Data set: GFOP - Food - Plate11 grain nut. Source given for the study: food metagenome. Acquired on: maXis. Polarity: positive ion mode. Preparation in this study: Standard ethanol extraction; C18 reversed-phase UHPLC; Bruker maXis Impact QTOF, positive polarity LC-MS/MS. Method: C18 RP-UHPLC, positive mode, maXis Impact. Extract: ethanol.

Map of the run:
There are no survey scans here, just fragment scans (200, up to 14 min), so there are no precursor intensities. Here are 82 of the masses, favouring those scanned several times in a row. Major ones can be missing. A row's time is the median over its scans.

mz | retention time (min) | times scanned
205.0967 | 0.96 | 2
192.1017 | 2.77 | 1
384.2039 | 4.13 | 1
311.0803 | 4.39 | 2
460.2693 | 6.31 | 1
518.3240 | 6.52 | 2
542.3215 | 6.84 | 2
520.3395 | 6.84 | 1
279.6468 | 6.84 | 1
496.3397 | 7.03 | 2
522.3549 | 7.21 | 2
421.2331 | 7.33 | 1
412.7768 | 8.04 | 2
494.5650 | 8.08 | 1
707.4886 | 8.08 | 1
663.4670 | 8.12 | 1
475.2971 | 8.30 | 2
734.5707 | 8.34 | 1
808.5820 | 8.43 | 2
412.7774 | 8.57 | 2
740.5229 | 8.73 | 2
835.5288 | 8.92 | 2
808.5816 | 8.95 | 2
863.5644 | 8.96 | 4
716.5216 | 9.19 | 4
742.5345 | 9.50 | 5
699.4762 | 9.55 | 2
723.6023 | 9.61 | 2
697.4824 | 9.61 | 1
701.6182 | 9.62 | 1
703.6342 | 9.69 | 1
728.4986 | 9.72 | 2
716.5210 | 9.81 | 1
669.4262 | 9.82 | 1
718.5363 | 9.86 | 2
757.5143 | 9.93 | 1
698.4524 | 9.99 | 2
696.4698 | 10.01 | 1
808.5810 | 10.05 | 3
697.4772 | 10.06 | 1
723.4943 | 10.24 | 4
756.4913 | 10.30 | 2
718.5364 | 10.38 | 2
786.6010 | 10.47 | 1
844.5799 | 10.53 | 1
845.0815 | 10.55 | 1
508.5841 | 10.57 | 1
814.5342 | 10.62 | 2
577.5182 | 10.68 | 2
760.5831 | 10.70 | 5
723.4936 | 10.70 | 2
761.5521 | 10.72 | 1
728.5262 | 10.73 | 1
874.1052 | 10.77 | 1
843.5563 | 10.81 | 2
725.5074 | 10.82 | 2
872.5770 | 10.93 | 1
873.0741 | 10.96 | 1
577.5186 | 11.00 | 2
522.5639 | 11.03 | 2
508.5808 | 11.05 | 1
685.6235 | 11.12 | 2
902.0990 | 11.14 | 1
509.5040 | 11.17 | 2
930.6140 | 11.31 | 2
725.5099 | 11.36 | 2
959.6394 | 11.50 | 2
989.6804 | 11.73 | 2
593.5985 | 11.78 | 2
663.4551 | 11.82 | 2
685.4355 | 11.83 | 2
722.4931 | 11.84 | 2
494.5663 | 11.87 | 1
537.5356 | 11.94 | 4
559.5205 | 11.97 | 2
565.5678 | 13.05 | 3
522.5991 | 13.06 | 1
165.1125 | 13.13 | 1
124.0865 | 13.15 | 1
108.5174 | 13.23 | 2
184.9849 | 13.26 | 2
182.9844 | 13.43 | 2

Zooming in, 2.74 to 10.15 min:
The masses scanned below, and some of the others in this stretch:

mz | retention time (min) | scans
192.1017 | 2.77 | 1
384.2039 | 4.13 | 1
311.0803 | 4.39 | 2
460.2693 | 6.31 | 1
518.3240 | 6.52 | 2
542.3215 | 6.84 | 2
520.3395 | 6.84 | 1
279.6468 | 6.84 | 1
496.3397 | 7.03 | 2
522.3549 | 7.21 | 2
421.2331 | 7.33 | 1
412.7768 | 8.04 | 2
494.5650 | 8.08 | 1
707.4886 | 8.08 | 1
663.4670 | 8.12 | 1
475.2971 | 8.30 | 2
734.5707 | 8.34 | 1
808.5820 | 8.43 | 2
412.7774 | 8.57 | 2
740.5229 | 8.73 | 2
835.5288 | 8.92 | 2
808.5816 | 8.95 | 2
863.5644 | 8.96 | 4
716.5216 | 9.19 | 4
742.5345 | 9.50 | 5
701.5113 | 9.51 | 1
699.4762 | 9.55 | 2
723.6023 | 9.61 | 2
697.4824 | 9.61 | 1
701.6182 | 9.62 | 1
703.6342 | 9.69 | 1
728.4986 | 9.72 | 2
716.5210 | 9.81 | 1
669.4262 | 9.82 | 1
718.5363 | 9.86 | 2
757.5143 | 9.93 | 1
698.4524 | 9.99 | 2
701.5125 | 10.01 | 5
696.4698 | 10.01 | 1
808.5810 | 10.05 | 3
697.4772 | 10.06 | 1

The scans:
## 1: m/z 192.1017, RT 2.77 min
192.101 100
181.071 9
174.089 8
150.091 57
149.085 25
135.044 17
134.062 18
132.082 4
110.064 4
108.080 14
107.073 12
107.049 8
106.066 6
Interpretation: Ion formula C11H14NO2+; adduct and structure open. This scan alone may not settle the call. (p = 0.96).
Peak assignments: 106.066 C7H8N+ loss of C4H6O2 | 107.049 C7H7O+ loss of C4H7NO | 107.073 C7H9N+• | 135.044 C8H7O2+ loss of C3H7N | 149.085 C9H11NO+• | 150.091 C9H12NO+ loss of C2H2O | 192.101 C11H14NO2+ (precursor)

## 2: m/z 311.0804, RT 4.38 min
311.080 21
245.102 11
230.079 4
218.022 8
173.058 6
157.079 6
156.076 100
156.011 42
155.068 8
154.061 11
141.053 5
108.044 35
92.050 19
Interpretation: Likely Sulfadimethoxine, COc1cc(NS(=O)(=O)c2ccc(N)cc2)nc(OC)n1 (C12H14N4O4S, [M+H]+). (p = 0.79). Likely class: Benzene and substituted derivatives.
Candidates for C12H14N4O4S [M+H]+, with the chance of each: Sulfadimethoxine, COc1cc(NS(=O)(=O)c2ccc(N)cc2)nc(OC)n1: 0.79 | sulphamoprine, COc1cc(OC)nc(NS(=O)(=O)c2ccc(N)cc2)n1: 0.09 | Sulfadoxine, COc1ncnc(NS(=O)(=O)c2ccc(N)cc2)c1OC: 0.05 | something else: 0.07
Peak assignments: 92.050 C6H6N+ from *c1ccc(N)cc1 | 108.044 C6H6NO+ | 154.061 C6H8N3O2+ from *Nc1cc(OC)nc(OC)n1 | 156.011 C6H6NO2S+ from *S(=O)(=O)c1ccc(N)cc1 | 156.076 C6H10N3O2+ from *Nc1cc(OC)nc(OC)n1 | 311.080 C12H15N4O4S+ (precursor)

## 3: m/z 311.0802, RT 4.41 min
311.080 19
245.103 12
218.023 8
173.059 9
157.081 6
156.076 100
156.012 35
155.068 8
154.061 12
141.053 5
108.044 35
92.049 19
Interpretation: Likely Sulfadimethoxine, COc1cc(NS(=O)(=O)c2ccc(N)cc2)nc(OC)n1 (C12H14N4O4S, [M+H]+). (p = 0.79). Likely class: Benzene and substituted derivatives.
Candidates for C12H14N4O4S [M+H]+, with the chance of each: Sulfadimethoxine, COc1cc(NS(=O)(=O)c2ccc(N)cc2)nc(OC)n1: 0.79 | sulphamoprine, COc1cc(OC)nc(NS(=O)(=O)c2ccc(N)cc2)n1: 0.09 | Sulfadoxine, COc1ncnc(NS(=O)(=O)c2ccc(N)cc2)c1OC: 0.05 | something else: 0.07
Peak assignments: 92.049 C6H6N+ from *c1ccc(N)cc1 | 108.044 C6H6NO+ | 154.061 C6H8N3O2+ from *Nc1cc(OC)nc(OC)n1 | 156.012 C6H6NO2S+ from *S(=O)(=O)c1ccc(N)cc1 | 156.076 C6H10N3O2+ from *Nc1cc(OC)nc(OC)n1 | 218.023 C6H8N3O4S+ from *S(=O)(=O)Nc1cc(OC)nc(OC)n1 | 245.103 C12H13N4O2+ loss of H2O2S | 311.080 C12H15N4O4S+ (precursor)

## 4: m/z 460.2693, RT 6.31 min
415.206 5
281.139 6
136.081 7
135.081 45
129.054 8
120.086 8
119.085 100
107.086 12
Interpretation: Low-mass fragments fit 135.081 C9H11O+, 119.085 C9H11+. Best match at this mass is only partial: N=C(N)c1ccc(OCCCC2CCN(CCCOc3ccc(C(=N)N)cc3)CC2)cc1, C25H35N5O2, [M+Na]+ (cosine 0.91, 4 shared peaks).

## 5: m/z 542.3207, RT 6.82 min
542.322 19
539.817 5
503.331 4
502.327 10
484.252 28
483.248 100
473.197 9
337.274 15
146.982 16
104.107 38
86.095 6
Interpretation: Best ion formula, uncertain: C26H50NNaO7P+. This scan alone may not settle the call. (p = 0.62).
Peak assignments: 104.107 C5H14NO+ | 146.982 C2H5NaO4P+ | 337.274 C21H37O3+ | 483.248 C23H41NaO7P+ loss of C3H9N | 542.322 C26H50NNaO7P+ (precursor)

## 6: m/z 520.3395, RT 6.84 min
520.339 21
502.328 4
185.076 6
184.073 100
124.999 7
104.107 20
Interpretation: [M+H]+ of LPC 18:2, C26H50NO7P (rule-based lipid annotation). Double-bond position and branching are not determined.
Peak assignments: 104.107 C5H14NO+ | 124.999 C2H6O4P+ | 184.073 C5H15NO4P+ | 502.328 C26H49NO6P+ loss of H2O | 520.339 C26H51NO7P+ (precursor)

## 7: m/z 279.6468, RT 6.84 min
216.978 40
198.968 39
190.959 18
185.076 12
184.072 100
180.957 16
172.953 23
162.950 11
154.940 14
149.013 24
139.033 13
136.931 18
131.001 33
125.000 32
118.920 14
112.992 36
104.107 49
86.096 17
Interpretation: Unknown.

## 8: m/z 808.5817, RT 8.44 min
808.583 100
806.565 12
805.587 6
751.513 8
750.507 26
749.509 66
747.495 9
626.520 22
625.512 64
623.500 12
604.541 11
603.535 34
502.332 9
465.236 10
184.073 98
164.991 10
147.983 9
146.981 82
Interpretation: Ion formula C44H84NNaO8P+; adduct and structure open. (p = 0.93). Likely class: Glycerophospholipids. This scan alone may not settle the call.
Peak assignments: 465.236 C23H39NaO6P+ | 502.332 C26H49NO6P+ | 749.509 C41H75NaO8P+ loss of C3H9N | 750.507 C40H74NNaO8P+ loss of C4H10 | 808.583 C44H84NNaO8P+ (precursor)

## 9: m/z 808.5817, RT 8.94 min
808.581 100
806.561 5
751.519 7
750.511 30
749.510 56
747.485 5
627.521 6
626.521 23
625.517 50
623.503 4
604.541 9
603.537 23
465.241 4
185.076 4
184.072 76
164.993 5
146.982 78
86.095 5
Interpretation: Best ion formula, uncertain: C44H84NNaO8P+. (p = 0.87). Likely class: Glycerophospholipids. This scan alone may not settle the call.
Peak assignments: 146.982 C2H5NaO4P+ | 164.993 C2H7NaO5P+ | 603.537 C39H71O4+ | 749.510 C41H75NaO8P+ loss of C3H9N | 808.581 C44H84NNaO8P+ (precursor)

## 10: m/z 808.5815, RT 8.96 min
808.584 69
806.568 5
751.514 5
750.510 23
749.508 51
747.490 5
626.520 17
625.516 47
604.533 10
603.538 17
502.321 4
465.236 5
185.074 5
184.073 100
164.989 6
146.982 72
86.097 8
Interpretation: Best ion formula, uncertain: C44H84NNaO8P+. (p = 0.82). Likely class: Glycerophospholipids. This scan alone may not settle the call.
Peak assignments: 86.097 C5H12N+ | 146.982 C2H5NaO4P+ | 465.236 C23H39NaO6P+ | 749.508 C41H75NaO8P+ loss of C3H9N | 808.584 C44H84NNaO8P+ (precursor)

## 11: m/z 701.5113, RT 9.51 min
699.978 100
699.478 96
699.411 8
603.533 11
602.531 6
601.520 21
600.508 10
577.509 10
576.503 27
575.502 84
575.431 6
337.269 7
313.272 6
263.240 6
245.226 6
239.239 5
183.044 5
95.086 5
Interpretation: Ion formula C39H74O8P+; adduct and structure open.

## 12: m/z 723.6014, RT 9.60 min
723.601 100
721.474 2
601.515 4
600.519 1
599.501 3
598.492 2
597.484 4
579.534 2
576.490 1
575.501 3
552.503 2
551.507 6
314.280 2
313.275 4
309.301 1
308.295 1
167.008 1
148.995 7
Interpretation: Best ion formula, uncertain: C44H80N2NaO4+. This ion alone may not settle the call. (p = 0.71).
Peak assignments: 148.995 C4H2N2NaO3+ | 308.295 C20H38NO+ | 313.275 C19H37O3+ | 552.503 C37H64N2O+• | 575.501 C35H68NaO4+ loss of C9H12N2 | 576.490 C38H65NaO2+• | 597.484 C37H66NaO4+ loss of C7H14N2 | 598.492 C37H67NaO4+• | 599.501 C37H68NaO4+ loss of C7H12N2 | 601.515 C37H70NaO4+ loss of C7H10N2 | 723.601 C44H80N2NaO4+ (precursor)

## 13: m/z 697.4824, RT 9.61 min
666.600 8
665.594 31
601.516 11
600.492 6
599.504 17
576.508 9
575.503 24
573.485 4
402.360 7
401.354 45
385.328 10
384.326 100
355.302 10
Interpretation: Ion formula C39H70O8P+; adduct and structure open. This scan alone may not settle the call.

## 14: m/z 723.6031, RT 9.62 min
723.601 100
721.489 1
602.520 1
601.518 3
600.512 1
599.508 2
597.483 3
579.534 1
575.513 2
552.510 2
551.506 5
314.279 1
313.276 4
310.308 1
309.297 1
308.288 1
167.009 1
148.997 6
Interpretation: Best ion formula, uncertain: C44H80N2NaO4+. This ion alone may not settle the call. (p = 0.69).
Peak assignments: 313.276 C22H35N+• | 597.483 C37H66NaO4+ loss of C7H14N2 | 600.512 C42H66NO+ | 723.601 C44H80N2NaO4+ (precursor)

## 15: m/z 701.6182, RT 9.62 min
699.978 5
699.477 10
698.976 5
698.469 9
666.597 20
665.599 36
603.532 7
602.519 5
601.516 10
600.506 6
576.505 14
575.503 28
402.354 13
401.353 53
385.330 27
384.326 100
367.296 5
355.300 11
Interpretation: Best ion formula, uncertain: C44H81N2O4+. (p = 0.67). Likely class: Fatty Acyls.
Candidates for C44H80N2O4 [M+H]+, with the chance of each: CCCCCCC(O)CCCCCCCCCCC(=O)NCc1cccc(CNC(=O)CCCCCCCCCCC(O)CCCCCC)c1: 0.28 | CCCCCCC(O)CCCCCCCCCCC(=O)NCc1ccc(CNC(=O)CCCCCCCCCCC(O)CCCCCC)cc1: 0.17 | CCCCCCCC(O)CCCCCCCCCC(=O)NCc1cccc(CNC(=O)CCCCCCCCCC(O)CCCCCCC)c1: 0.03 | something else: 0.52
Peak assignments: 355.300 C25H39O+ | 367.296 C21H39N2O3+ | 384.326 C26H42NO+ | 401.353 C26H45N2O+ | 575.503 C37H67O4+ loss of C7H14N2 | 603.532 C39H71O4+ loss of C5H10N2 | 665.599 C44H77N2O2+ loss of 2 H2O

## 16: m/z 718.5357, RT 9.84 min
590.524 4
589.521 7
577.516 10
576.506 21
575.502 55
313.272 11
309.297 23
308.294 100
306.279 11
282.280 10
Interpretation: Likely the lipid PE 34:1 (C39H76NO8P, [M+H]+). (p = 0.90).
Peak assignments: 282.280 C18H36NO+ | 306.279 C20H36NO+ | 308.294 C20H38NO+ | 575.502 C37H67O4+ | 589.521 C38H69O4+

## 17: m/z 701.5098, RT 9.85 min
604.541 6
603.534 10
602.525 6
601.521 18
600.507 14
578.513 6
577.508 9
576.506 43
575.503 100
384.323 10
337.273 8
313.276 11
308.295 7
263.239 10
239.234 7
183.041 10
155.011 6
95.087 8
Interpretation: [M+H]+ of C39H73O8P; a weak lead is CCCCCC=CCC=CCCCCCCCC(=O)OCC(COP(=O)(O)OCC)OC(=O)CCCCCCCCCCCCCCC or something close to it. (p = 0.53). Likely class: Glycerophospholipids.
Peak assignments: 155.011 C3H8O5P+ | 183.041 C5H12O5P+ | 337.273 C21H37O3+ | 575.503 C37H67O4+ loss of C2H7O4P | 601.521 C39H69O4+ | 603.534 C39H71O4+ loss of H3PO4

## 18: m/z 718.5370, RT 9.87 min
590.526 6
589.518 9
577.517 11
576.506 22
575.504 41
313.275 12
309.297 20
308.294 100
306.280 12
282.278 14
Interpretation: Likely the lipid PE 34:1 (C39H76NO8P, [M+H]+). (p = 0.90).
Peak assignments: 306.280 C20H36NO+ | 308.294 C20H38NO+ | 313.275 C19H37O3+ | 575.504 C37H67O4+ | 577.517 C37H69O4+ loss of C2H8NO4P | 589.518 C38H69O4+ | 590.526 C34H73NO4P+ loss of C5H4O4

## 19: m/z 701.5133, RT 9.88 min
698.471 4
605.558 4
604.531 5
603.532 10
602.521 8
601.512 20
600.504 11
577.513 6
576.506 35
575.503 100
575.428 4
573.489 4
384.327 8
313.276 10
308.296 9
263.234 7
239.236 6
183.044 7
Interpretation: [M+H]+ of C39H73O8P; a weak lead is 1-palmitoyl-2-linoleoyl-glycero-3-phosphoethanol, CCCCCC=CCC=CCCCCCCCC(=O)OC(COC(=O)CCCCCCCCCCCCCCC)COP(=O)(O)OCC or something close to it. (p = 0.55). Likely class: Glycerophospholipids. This scan alone may not settle the call.
Peak assignments: 183.044 C12H7O2+ | 239.236 C16H31O+ | 573.489 C37H65O4+ | 575.503 C37H67O4+ loss of C2H7O4P | 603.532 C39H71O4+ loss of H3PO4

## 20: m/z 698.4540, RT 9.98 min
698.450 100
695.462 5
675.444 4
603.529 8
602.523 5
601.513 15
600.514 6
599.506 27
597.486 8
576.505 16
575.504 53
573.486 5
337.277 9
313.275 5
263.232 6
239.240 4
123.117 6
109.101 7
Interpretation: Low-mass fragments fit 123.117 C9H15+, 109.101 C8H13+.

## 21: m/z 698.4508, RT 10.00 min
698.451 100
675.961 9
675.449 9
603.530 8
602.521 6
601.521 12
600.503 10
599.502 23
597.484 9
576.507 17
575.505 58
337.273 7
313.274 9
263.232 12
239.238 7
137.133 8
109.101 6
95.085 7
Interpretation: Low-mass fragments fit 137.133 C10H17+, 109.101 C8H13+.

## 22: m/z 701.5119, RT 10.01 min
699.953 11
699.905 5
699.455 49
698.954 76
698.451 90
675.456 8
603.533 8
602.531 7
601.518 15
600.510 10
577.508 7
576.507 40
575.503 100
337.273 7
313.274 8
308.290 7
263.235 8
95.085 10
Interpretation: Ion C39H74O8P+, likely [M+H]+ of C39H73O8P; structure open. Some main peaks are unassigned, so the spectrum may be mixed.

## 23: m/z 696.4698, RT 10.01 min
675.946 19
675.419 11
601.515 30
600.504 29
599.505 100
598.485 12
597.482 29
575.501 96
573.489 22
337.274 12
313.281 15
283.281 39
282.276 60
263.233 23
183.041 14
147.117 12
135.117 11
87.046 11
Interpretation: Best ion formula, uncertain: C39H68O8P+. The selected precursor is its M+1 isotope peak.

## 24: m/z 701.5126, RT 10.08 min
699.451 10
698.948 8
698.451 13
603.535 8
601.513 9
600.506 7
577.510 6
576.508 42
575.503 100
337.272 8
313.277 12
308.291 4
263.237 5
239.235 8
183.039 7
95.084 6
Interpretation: [M+H]+ of C39H73O8P; a weak lead is 1-palmitoyl-2-linoleoyl-glycero-3-phosphoethanol, CCCCCC=CCC=CCCCCCCCC(=O)OC(COC(=O)CCCCCCCCCCCCCCC)COP(=O)(O)OCC or something close to it. (p = 0.52). Likely class: Glycerophospholipids. This scan alone may not settle the call.
Peak assignments: 263.237 C18H31O+ | 575.503 C37H67O4+ loss of C2H7O4P | 603.535 C39H71O4+ loss of H3PO4

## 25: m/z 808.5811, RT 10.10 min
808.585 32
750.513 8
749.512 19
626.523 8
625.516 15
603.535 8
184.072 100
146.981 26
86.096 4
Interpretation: Best ion formula, uncertain: C44H84NNaO8P+. (p = 0.88). Likely class: Glycerophospholipids. This scan alone may not settle the call.
Peak assignments: 86.096 C5H12N+ | 146.981 C2H5NaO4P+ | 626.523 C35H74NNaO4P+ loss of C9H10O4 | 749.512 C41H75NaO8P+ loss of C3H9N | 808.585 C44H84NNaO8P+ (precursor)

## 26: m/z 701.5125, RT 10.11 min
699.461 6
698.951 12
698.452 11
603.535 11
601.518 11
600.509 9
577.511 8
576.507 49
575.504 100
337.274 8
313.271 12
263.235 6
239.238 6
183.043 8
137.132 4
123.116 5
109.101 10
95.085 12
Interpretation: Ion C39H74O8P+, likely [M+H]+ of C39H73O8P; structure open. (p = 0.95). Likely class: Glycerophospholipids.
Peak assignments: 95.085 C7H11+ | 109.101 C8H13+ | 137.132 C10H17+ | 239.238 C16H31O+ | 337.274 C21H37O3+ | 575.504 C37H67O4+ loss of C2H7O4P | 601.518 C39H69O4+ | 603.535 C39H71O4+ loss of H3PO4

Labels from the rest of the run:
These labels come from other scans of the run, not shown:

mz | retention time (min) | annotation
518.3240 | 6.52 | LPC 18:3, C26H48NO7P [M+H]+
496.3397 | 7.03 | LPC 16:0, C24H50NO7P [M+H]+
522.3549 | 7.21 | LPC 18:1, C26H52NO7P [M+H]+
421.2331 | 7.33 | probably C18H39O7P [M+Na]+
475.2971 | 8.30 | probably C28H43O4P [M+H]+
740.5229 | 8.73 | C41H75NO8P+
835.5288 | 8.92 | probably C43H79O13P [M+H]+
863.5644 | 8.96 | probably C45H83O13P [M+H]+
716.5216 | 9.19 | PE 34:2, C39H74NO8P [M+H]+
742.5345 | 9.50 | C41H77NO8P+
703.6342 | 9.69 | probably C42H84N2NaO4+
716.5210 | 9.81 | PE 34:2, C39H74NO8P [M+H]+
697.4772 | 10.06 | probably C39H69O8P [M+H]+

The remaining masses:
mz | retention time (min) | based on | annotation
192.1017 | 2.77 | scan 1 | probably C11H14NO2+
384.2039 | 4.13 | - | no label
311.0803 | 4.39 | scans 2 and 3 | likely Sulfadimethoxine, C12H14N4O4S [M+H]+, often an added standard
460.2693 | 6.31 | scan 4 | no label
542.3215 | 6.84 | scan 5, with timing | probably [M+Na]+ of the molecule that gives 520.3395 (LPC 18:2)
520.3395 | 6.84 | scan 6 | LPC 18:2, C26H50NO7P [M+H]+
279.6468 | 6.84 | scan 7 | no label
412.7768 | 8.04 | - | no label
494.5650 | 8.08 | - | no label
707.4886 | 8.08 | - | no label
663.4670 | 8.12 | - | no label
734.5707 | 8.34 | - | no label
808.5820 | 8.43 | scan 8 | probably C44H84NNaO8P+
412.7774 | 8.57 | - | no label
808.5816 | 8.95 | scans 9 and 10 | tentatively C44H84NNaO8P+
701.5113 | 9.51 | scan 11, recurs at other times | probably C39H74O8P+ (perhaps background, or a peak's tail)
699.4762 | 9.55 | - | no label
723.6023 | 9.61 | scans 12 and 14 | tentatively C44H80N2NaO4+
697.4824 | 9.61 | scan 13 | probably C39H70O8P+
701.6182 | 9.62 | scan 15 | tentatively C44H81N2O4+
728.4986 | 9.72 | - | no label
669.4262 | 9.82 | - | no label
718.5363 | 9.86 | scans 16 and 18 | likely PE 34:1, C39H76NO8P [M+H]+
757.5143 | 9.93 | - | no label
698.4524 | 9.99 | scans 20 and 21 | no label
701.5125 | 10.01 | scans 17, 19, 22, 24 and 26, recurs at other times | tentatively CCCCCC=CCC=CCCCCCCCC(=O)OCC(COP(=O)(O)OCC)OC(=O)CCCCCCCCCCCCCCC or an isomer, C39H73O8P [M+H]+ (perhaps background, or a peak's tail)
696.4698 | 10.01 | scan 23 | perhaps an isotope peak of C39H68O8P+
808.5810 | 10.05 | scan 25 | tentatively C44H84NNaO8P+

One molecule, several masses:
- At 6.84 min, 2 masses probably come from one molecule, LPC 18:2 (C26H50NO7P): 520.3395 [M+H]+ and 542.3215 [M+Na]+.